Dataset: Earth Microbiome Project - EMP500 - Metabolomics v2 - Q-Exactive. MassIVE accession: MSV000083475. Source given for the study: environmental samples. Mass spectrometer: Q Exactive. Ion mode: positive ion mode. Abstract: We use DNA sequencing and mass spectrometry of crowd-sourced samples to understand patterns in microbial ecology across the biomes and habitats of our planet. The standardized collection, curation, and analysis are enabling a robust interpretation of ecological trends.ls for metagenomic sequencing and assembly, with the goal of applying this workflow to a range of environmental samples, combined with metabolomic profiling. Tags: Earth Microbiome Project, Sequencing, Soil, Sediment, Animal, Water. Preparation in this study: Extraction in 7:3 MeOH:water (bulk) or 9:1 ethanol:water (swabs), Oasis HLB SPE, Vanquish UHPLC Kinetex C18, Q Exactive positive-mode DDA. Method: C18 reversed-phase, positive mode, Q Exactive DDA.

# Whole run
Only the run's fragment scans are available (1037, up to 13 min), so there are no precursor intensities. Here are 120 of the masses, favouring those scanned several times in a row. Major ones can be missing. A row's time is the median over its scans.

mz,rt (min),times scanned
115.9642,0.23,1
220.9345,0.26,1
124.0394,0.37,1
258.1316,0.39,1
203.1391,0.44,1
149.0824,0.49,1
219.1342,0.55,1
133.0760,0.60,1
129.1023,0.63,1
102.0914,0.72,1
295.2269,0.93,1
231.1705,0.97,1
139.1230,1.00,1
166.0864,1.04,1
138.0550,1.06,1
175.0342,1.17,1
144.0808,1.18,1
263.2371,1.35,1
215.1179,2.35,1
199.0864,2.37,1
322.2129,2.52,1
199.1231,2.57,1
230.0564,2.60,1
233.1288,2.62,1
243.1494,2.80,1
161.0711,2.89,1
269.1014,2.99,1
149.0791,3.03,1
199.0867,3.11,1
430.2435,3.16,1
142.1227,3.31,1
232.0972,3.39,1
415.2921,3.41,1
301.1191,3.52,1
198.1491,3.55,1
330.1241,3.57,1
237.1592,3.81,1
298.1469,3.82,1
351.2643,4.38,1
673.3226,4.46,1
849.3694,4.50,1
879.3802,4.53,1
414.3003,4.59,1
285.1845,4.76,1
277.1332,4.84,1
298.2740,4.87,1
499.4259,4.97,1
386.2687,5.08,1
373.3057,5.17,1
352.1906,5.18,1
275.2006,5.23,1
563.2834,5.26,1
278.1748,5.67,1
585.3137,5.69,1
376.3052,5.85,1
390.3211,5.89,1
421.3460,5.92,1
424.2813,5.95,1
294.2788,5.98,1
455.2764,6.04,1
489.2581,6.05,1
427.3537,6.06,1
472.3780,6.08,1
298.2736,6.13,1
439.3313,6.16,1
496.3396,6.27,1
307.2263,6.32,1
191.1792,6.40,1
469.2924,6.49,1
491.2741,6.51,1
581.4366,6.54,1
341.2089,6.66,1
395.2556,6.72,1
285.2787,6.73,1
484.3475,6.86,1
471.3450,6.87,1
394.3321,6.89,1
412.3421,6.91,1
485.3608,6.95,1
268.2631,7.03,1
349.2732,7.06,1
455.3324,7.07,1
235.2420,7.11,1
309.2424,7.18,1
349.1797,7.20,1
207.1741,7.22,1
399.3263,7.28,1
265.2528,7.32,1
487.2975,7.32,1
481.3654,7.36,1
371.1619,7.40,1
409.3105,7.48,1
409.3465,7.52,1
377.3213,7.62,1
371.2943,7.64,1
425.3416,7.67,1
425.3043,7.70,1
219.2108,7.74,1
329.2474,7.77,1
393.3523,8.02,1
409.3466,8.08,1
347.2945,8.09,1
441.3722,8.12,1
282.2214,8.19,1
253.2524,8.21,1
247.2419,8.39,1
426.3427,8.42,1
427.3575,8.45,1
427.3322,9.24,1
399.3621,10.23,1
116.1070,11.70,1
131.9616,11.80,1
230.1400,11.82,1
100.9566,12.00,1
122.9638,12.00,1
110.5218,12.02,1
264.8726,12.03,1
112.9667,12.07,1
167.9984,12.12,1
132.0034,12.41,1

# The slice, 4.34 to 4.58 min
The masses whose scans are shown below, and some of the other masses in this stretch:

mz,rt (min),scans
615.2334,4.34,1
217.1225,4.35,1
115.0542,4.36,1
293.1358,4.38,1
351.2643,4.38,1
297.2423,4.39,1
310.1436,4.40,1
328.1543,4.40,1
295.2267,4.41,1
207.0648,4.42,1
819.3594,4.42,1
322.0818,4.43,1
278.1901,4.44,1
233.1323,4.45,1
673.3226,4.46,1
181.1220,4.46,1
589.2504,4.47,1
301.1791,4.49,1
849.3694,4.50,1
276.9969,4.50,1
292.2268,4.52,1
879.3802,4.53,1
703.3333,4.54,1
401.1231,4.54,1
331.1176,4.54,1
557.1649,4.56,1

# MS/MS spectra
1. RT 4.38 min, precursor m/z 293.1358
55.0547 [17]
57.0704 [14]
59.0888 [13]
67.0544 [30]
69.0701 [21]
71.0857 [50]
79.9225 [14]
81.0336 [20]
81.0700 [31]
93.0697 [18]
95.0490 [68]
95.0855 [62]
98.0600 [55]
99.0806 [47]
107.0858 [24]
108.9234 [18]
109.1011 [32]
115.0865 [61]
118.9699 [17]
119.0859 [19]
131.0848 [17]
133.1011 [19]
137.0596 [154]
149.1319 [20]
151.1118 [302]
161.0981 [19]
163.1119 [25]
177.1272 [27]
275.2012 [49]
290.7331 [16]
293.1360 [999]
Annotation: Ion formula C14H22NaO5+; adduct and structure open. This ion alone may not settle the call. Confidence 0.95.
Fragment ions:
- 293.1360 = precursor
- 177.1272 = C12H17O+
- 163.1119 = C11H15O+
- 151.1118 = C10H15O+
- 149.1319 = C11H17+
- 137.0596 = C8H9O2+
- 133.1011 = C10H13+
- 131.0848 = C10H11+
- 119.0859 = C9H11+
- 109.1011 = C8H13+
- 107.0858 = C8H11+
- 99.0806 = C6H11O+
- 95.0855 = C7H11+
- 95.0490 = C6H7O+
- 93.0697 = C7H9+
- 81.0700 = C6H9+
- 81.0336 = C5H5O+
- 71.0857 = C5H11+
- 69.0701 = C5H9+
- 67.0544 = C5H7+
- 57.0704 = C4H9+
- 55.0547 = C4H7+

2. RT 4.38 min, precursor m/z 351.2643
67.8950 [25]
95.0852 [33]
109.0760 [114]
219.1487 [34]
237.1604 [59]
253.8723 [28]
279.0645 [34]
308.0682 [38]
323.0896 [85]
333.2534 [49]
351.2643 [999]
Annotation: Best ion formula, uncertain: C20H35N2O3+. Confidence 0.83.
Fragment ions:
- 351.2643 = precursor
- 333.2534 = C20H33N2O2+ loss of H2O
- 237.1604 = C13H21N2O2+
- 219.1487 = C13H19N2O+
- 109.0760 = C6H9N2+
- 95.0852 = C7H11+

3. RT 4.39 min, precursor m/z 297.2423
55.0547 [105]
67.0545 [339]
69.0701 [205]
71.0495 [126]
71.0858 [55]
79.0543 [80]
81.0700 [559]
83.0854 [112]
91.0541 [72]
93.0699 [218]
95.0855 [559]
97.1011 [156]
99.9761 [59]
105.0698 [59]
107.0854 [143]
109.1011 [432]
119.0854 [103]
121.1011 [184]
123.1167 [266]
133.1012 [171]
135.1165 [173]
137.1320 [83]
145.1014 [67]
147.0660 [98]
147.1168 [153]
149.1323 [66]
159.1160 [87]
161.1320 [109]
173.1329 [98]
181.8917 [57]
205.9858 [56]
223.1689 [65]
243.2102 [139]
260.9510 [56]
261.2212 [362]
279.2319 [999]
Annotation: Ion formula C18H33O3+; adduct and structure open. Confidence 1.00.
Fragment ions:
- 279.2319 = C18H31O2+ loss of H2O
- 261.2212 = C18H29O+ loss of 2 H2O
- 243.2102 = C18H27+ loss of 3 H2O
- 223.1689 = C14H23O2+ loss of C4H10O
- 161.1320 = C12H17+
- 159.1160 = C12H15+
- 149.1323 = C11H17+
- 147.1168 = C11H15+
- 145.1014 = C11H13+
- 137.1320 = C10H17+
- 135.1165 = C10H15+
- 133.1012 = C10H13+
- 123.1167 = C9H15+
- 121.1011 = C9H13+
- 119.0854 = C9H11+
- 109.1011 = C8H13+
- 107.0854 = C8H11+
- 105.0698 = C8H9+
- 97.1011 = C7H13+
- 95.0855 = C7H11+
- 93.0699 = C7H9+
- 91.0541 = C7H7+
- 83.0854 = C6H11+
- 81.0700 = C6H9+
- 79.0543 = C6H7+
- 71.0858 = C5H11+
- 71.0495 = C4H7O+
- 69.0701 = C5H9+
- 67.0545 = C5H7+
- 55.0547 = C4H7+

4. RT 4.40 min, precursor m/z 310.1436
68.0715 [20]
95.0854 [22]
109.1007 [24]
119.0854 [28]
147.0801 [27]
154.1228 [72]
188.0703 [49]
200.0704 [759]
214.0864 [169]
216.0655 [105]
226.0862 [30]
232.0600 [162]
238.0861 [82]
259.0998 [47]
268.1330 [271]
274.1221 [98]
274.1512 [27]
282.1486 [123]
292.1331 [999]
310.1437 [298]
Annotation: Ion formula C19H20NO3+; adduct and structure open. Confidence 1.00.
Fragment ions:
- 310.1437 = precursor
- 292.1331 = C19H18NO2+ loss of H2O
- 282.1486 = C18H20NO2+ loss of CO
- 274.1221 = C19H16NO+ loss of 2 H2O
- 268.1330 = C17H18NO2+ loss of C2H2O
- 238.0861 = C15H12NO2+ loss of C4H8O
- 216.0655 = C12H10NO3+ loss of C7H10
- 214.0864 = C13H12NO2+ loss of C6H8O
- 200.0704 = C12H10NO2+
- 188.0703 = C11H10NO2+

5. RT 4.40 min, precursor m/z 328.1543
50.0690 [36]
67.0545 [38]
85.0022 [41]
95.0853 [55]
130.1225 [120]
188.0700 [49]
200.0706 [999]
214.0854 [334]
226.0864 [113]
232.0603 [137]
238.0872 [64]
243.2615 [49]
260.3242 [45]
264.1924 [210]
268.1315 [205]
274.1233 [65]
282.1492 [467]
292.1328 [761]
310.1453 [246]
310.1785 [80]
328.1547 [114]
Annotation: C19H22NO4+; most likely C19H21NO4 as [M+H]+. No structure assigned. Confidence 0.96.
Fragment ions:
- 328.1547 = precursor
- 292.1328 = C19H18NO2+ loss of 2 H2O
- 282.1492 = C18H20NO2+ loss of CH2O2
- 274.1233 = C19H16NO+ loss of 3 H2O
- 232.0603 = C12H10NO4+ loss of C7H12
- 226.0864 = C14H12NO2+
- 214.0854 = C13H12NO2+
- 200.0706 = C12H10NO2+
- 188.0700 = C11H10NO2+
- 130.1225 = C7H16NO+
- 95.0853 = C7H11+
Candidates for C19H21NO4 [M+H]+, with the chance of each:
- CC(=CC1(C)c2c(O)ncc(-c3ccccc3)c2OC1O)C(C)O (15%)
- Citridone H, CC=C(C)C1Oc2[nH]cc(-c3ccccc3)c(=O)c2C(O)C1(C)O (9%)
- CC(=CCO)C1Oc2[nH]cc(-c3ccccc3)c(=O)c2C1(C)CO (6%)
- Citridone I, CC=C(C)C(O)C1(C)c2c(c(-c3ccccc3)c[nH]c2=O)OC1O (5%)
- none of these (65%)

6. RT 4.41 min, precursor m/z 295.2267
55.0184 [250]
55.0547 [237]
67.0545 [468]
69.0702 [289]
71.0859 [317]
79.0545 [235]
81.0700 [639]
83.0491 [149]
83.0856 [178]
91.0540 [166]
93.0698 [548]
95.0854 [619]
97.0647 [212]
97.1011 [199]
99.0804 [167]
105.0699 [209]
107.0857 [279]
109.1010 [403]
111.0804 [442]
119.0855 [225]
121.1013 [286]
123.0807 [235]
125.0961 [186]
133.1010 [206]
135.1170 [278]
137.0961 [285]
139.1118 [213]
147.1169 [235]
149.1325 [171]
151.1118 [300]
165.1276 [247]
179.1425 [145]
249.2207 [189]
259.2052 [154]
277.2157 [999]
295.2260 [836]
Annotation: Ion formula C18H31O3+; adduct and structure open. Confidence 1.00.
Fragment ions:
- 295.2260 = precursor
- 277.2157 = C18H29O2+ loss of H2O
- 259.2052 = C18H27O+ loss of 2 H2O
- 249.2207 = C17H29O+ loss of CH2O2
- 179.1425 = C12H19O+
- 165.1276 = C11H17O+
- 151.1118 = C10H15O+
- 149.1325 = C11H17+
- 147.1169 = C11H15+
- 139.1118 = C9H15O+
- 137.0961 = C9H13O+
- 135.1170 = C10H15+
- 133.1010 = C10H13+
- 125.0961 = C8H13O+
- 123.0807 = C8H11O+
- 121.1013 = C9H13+
- 119.0855 = C9H11+
- 111.0804 = C7H11O+
- 109.1010 = C8H13+
- 107.0857 = C8H11+
- 105.0699 = C8H9+
- 99.0804 = C6H11O+
- 97.1011 = C7H13+
- 97.0647 = C6H9O+
- 95.0854 = C7H11+
- 93.0698 = C7H9+
- 91.0540 = C7H7+
- 83.0856 = C6H11+
- 83.0491 = C5H7O+
- 81.0700 = C6H9+
- 79.0545 = C6H7+
- 71.0859 = C5H11+
- 69.0702 = C5H9+
- 67.0545 = C5H7+
- 55.0547 = C4H7+
- 55.0184 = C3H3O+

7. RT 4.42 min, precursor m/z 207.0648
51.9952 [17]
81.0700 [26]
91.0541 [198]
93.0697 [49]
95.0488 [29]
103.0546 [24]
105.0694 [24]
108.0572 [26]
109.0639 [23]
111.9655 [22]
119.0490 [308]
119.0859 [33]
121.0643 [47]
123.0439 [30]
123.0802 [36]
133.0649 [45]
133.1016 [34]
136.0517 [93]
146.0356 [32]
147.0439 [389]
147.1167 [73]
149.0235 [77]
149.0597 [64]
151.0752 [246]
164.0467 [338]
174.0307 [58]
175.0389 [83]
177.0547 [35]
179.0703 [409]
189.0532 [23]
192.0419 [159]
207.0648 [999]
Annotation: C11H11O4+; most likely C11H10O4 as [M+H]+. No structure assigned. Confidence 0.94.
Fragment ions:
- 207.0648 = precursor
- 192.0419 = C10H8O4+•
- 179.0703 = C10H11O3+ loss of CO
- 177.0547 = C10H9O3+ loss of CH2O
- 175.0389 = C10H7O3+ loss of CH4O
- 174.0307 = C10H6O3+•
- 164.0467 = C9H8O3+•
- 151.0752 = C9H11O2+ loss of C2O2
- 149.0597 = C9H9O2+ loss of C2H2O2
- 149.0235 = C8H5O3+ loss of C3H6O
- 147.0439 = C9H7O2+ loss of C2H4O2
- 136.0517 = C8H8O2+•
- 133.0649 = C9H9O+ loss of C2H2O3
- 123.0802 = C8H11O+ loss of C3O3
- 123.0439 = C7H7O2+ loss of C4H4O2
- 121.0643 = C8H9O+ loss of C3H2O3
- 119.0859 = C9H11+ loss of C2O4
- 119.0490 = C8H7O+ loss of C3H4O3
- 109.0639 = C7H9O+ loss of C4H2O3
- 105.0694 = C8H9+
- 103.0546 = C8H7+
- 95.0488 = C6H7O+
- 93.0697 = C7H9+
- 91.0541 = C7H7+

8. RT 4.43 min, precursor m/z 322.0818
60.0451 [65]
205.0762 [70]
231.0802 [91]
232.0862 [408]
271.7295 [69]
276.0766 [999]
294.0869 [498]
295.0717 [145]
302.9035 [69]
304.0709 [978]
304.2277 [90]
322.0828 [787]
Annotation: C17H12N3O4+; most likely C17H11N3O4 as [M+H]+. No structure assigned. Confidence 0.93.
Fragment ions:
- 322.0828 = precursor
- 304.0709 = C17H10N3O3+ loss of H2O
- 295.0717 = C16H11N2O4+ loss of HCN
- 294.0869 = C16H12N3O3+ loss of CO
- 276.0766 = C16H10N3O2+ loss of CH2O2
- 232.0862 = C15H10N3+ loss of C2H2O4
- 205.0762 = C14H9N2+
Candidates for C17H11N3O4 [M+H]+, with the chance of each:
- O=C(O)c1cccc(-c2cccc(-c3cccc(C(=O)O)n3)n2)n1 (26%)
- 2,6-dipyridin-2-ylpyridine-3,4-dicarboxylic acid, O=C(O)c1cc(-c2ccccn2)nc(-c2ccccn2)c1C(=O)O (9%)
- O=Nc1c(-c2c(O)[nH]c3ccccc23)[nH]c2ccc(C(=O)O)cc12 (6%)
- O=C(O)c1ccc(-c2cccc(-c3ccc(C(=O)O)cn3)n2)nc1 (5%)
- O=C(O)c1ccnc(-c2cc(C(=O)O)cc(-c3ccccn3)n2)c1 (4%)
- none of these (50%)

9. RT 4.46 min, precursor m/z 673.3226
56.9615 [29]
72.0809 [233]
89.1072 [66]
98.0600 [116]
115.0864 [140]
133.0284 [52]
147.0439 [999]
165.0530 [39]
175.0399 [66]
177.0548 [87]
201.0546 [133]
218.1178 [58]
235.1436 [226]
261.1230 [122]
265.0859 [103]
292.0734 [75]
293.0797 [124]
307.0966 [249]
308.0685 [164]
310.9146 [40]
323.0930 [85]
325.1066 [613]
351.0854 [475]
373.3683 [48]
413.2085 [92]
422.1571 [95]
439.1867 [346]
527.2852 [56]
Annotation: Small ions: 115.0864 C5H11N2O+, 98.0600 C5H8NO+, 89.1072 C4H13N2+, 72.0809 C4H10N+.

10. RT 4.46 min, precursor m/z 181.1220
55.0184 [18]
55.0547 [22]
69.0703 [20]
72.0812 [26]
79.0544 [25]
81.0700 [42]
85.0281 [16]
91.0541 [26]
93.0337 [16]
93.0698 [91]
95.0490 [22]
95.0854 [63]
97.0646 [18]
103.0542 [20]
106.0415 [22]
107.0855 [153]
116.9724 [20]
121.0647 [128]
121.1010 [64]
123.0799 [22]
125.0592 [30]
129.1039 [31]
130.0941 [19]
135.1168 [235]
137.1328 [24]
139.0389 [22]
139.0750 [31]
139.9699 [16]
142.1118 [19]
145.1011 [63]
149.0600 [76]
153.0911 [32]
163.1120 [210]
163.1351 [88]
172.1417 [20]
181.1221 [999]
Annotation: Neutral losses: H2O to 163.1120, 2 H2O to 145.1011, CH2O2 to 135.1168, C2H4O2 to 121.1010. Small ions: 163.1120 C11H15O+, 153.0911 C9H13O2+, 137.1328 C10H17+, 135.1168 C10H15+, 121.1010 C9H13+, 121.0647 C8H9O+, 107.0855 C8H11+, 97.0646 C6H9O+, 95.0854 C7H11+, 95.0490 C6H7O+, 93.0698 C7H9+, 93.0337 C6H5O+, 91.0541 C7H7+, 85.0281 C4H5O2+, 81.0700 C6H9+, 79.0544 C6H7+, 72.0812 C4H10N+, 69.0703 C5H9+, 55.0547 C4H7+.

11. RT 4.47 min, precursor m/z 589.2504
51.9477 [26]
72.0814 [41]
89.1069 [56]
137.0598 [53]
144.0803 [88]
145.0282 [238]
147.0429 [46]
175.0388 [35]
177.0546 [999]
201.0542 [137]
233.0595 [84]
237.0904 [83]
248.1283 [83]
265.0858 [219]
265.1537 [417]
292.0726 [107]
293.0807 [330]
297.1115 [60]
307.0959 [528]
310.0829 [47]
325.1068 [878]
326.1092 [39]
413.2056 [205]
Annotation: Small ions: 144.0803 C10H10N+, 137.0598 C8H9O2+, 89.1069 C4H13N2+. Candidate ion formulas, none certain: C28H37N4O10+, score 0.14.

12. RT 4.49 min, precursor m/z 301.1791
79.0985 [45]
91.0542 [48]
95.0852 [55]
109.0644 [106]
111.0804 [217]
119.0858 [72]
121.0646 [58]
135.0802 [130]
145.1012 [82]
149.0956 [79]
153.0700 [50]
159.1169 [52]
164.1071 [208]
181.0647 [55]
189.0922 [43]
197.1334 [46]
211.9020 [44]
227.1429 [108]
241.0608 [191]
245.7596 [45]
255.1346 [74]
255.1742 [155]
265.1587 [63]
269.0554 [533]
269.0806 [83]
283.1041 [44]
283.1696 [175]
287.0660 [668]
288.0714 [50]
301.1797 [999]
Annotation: Best ion formula, uncertain: C19H25O3+. A better scan would help confirm this.

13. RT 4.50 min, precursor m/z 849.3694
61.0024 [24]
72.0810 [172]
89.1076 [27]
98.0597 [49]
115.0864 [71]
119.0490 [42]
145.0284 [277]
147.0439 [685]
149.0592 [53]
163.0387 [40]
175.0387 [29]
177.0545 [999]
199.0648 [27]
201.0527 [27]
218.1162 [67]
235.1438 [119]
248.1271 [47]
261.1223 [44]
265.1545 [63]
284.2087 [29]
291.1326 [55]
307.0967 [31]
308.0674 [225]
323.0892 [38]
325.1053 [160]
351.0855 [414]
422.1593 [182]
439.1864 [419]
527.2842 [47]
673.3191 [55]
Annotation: C47H53N4O11+; most likely C47H52N4O11 as [M+H]+. No structure assigned. Confidence 0.83.
Fragment ions:
- 527.2842 = C27H43O10+
- 439.1864 = C24H27N2O6+
- 422.1593 = C24H24NO6+
- 351.0855 = C20H15O6+
- 325.1053 = C17H15N3O4+•
- 308.0674 = C16H10N3O4+
- 265.1545 = C14H21N2O3+
- 235.1438 = C13H19N2O2+
- 177.0545 = C10H9O3+
- 149.0592 = C9H9O2+
- 147.0439 = C9H7O2+
- 145.0284 = C9H5O2+
- 119.0490 = C8H7O+
- 115.0864 = C5H11N2O+
- 98.0597 = C5H8NO+
- 72.0810 = C4H10N+

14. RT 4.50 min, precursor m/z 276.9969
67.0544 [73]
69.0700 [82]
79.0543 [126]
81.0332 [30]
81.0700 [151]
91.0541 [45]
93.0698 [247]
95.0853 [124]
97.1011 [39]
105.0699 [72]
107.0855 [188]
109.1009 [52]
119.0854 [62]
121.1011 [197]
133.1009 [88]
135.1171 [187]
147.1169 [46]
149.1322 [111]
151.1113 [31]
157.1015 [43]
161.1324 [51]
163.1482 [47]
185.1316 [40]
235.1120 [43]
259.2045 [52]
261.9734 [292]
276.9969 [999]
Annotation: Small ions: 69.0700 C5H9+, 67.0544 C5H7+.

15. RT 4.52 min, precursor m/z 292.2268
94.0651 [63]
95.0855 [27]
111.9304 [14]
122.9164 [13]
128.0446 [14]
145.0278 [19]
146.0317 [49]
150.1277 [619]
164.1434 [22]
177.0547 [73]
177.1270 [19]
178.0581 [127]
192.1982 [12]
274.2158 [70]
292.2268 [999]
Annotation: Best ion formula, uncertain: C18H30NO2+. Confidence 0.73.
Fragment ions:
- 292.2268 = precursor
- 274.2158 = C18H28NO+ loss of H2O
- 150.1277 = C10H16N+
- 95.0855 = C7H11+
- 94.0651 = C6H8N+

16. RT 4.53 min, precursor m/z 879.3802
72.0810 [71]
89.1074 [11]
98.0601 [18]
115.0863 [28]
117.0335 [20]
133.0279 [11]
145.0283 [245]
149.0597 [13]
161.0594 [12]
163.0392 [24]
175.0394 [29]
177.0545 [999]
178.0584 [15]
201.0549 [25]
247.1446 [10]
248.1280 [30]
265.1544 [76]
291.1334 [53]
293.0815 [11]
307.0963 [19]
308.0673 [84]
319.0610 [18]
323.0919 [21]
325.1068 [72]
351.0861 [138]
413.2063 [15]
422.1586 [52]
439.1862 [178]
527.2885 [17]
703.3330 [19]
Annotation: Best ion formula, uncertain: C48H55N4O12+. Confidence 0.89.
Fragment ions:
- 439.1862 = C24H27N2O6+
- 351.0861 = C20H15O6+
- 325.1068 = C19H17O5+
- 308.0673 = C16H10N3O4+
- 291.1334 = C15H19N2O4+
- 265.1544 = C14H21N2O3+
- 177.0545 = C10H9O3+
- 145.0283 = C9H5O2+
- 72.0810 = C4H10N+

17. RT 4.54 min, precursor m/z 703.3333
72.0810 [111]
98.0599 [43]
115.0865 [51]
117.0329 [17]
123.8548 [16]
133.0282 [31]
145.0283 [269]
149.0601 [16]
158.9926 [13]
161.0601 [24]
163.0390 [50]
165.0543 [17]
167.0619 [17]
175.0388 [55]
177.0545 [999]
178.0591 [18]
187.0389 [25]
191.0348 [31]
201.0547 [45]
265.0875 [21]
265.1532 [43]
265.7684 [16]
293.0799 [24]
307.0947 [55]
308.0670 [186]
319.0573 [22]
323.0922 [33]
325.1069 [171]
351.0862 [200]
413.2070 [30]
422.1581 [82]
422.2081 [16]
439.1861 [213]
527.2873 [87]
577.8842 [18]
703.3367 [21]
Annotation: Small ions: 115.0865 C5H11N2O+, 72.0810 C4H10N+. Candidate ion formulas, none certain: C38H47N4O9+, score 0.14.

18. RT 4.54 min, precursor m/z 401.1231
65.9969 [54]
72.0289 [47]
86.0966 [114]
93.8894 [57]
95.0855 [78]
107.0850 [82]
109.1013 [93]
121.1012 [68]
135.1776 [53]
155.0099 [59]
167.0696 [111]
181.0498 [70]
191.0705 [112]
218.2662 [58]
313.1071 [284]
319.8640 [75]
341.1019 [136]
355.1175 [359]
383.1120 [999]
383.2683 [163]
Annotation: Neutral losses: H2O to 383.1120, CH2O2 to 355.1175, C2H4O2 to 341.1019. Small ions: 121.1012 C9H13+, 109.1013 C8H13+, 107.0850 C8H11+, 95.0855 C7H11+, 86.0966 C5H12N+.

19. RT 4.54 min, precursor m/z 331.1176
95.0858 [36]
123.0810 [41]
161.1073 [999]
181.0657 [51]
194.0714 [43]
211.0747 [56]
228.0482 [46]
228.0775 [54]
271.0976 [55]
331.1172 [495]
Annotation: Best ion formula, uncertain: C18H19O6+. A better scan would help confirm this.

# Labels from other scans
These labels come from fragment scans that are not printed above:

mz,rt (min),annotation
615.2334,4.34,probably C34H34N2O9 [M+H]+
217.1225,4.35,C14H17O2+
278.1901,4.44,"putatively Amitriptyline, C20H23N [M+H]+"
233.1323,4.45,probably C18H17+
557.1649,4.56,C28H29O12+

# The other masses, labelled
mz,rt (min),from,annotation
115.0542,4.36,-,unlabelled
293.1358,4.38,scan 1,probably C14H22NaO5+
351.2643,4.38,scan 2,tentatively C20H35N2O3+
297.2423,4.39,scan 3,C18H33O3+
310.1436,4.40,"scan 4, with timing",probably [M+H-H2O]+ of the molecule that gives 328.1543 (C19H21NO4)
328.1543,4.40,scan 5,probably C19H21NO4 [M+H]+
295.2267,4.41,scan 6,C18H31O3+
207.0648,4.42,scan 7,probably C11H10O4 [M+H]+
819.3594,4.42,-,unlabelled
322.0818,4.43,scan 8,probably C17H11N3O4 [M+H]+
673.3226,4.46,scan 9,unlabelled
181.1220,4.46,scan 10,unlabelled
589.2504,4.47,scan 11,unlabelled
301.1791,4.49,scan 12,tentatively C19H25O3+
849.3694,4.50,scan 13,probably C47H52N4O11 [M+H]+
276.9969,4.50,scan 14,unlabelled
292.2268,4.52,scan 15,tentatively C18H30NO2+
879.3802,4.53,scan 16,tentatively C48H55N4O12+
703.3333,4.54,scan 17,unlabelled
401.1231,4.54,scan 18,unlabelled
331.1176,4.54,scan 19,tentatively C18H19O6+

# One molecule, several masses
- At 4.40 min, 2 masses probably come from one molecule, C19H21NO4: 328.1543 [M+H]+ and 310.1436 [M+H-H2O]+.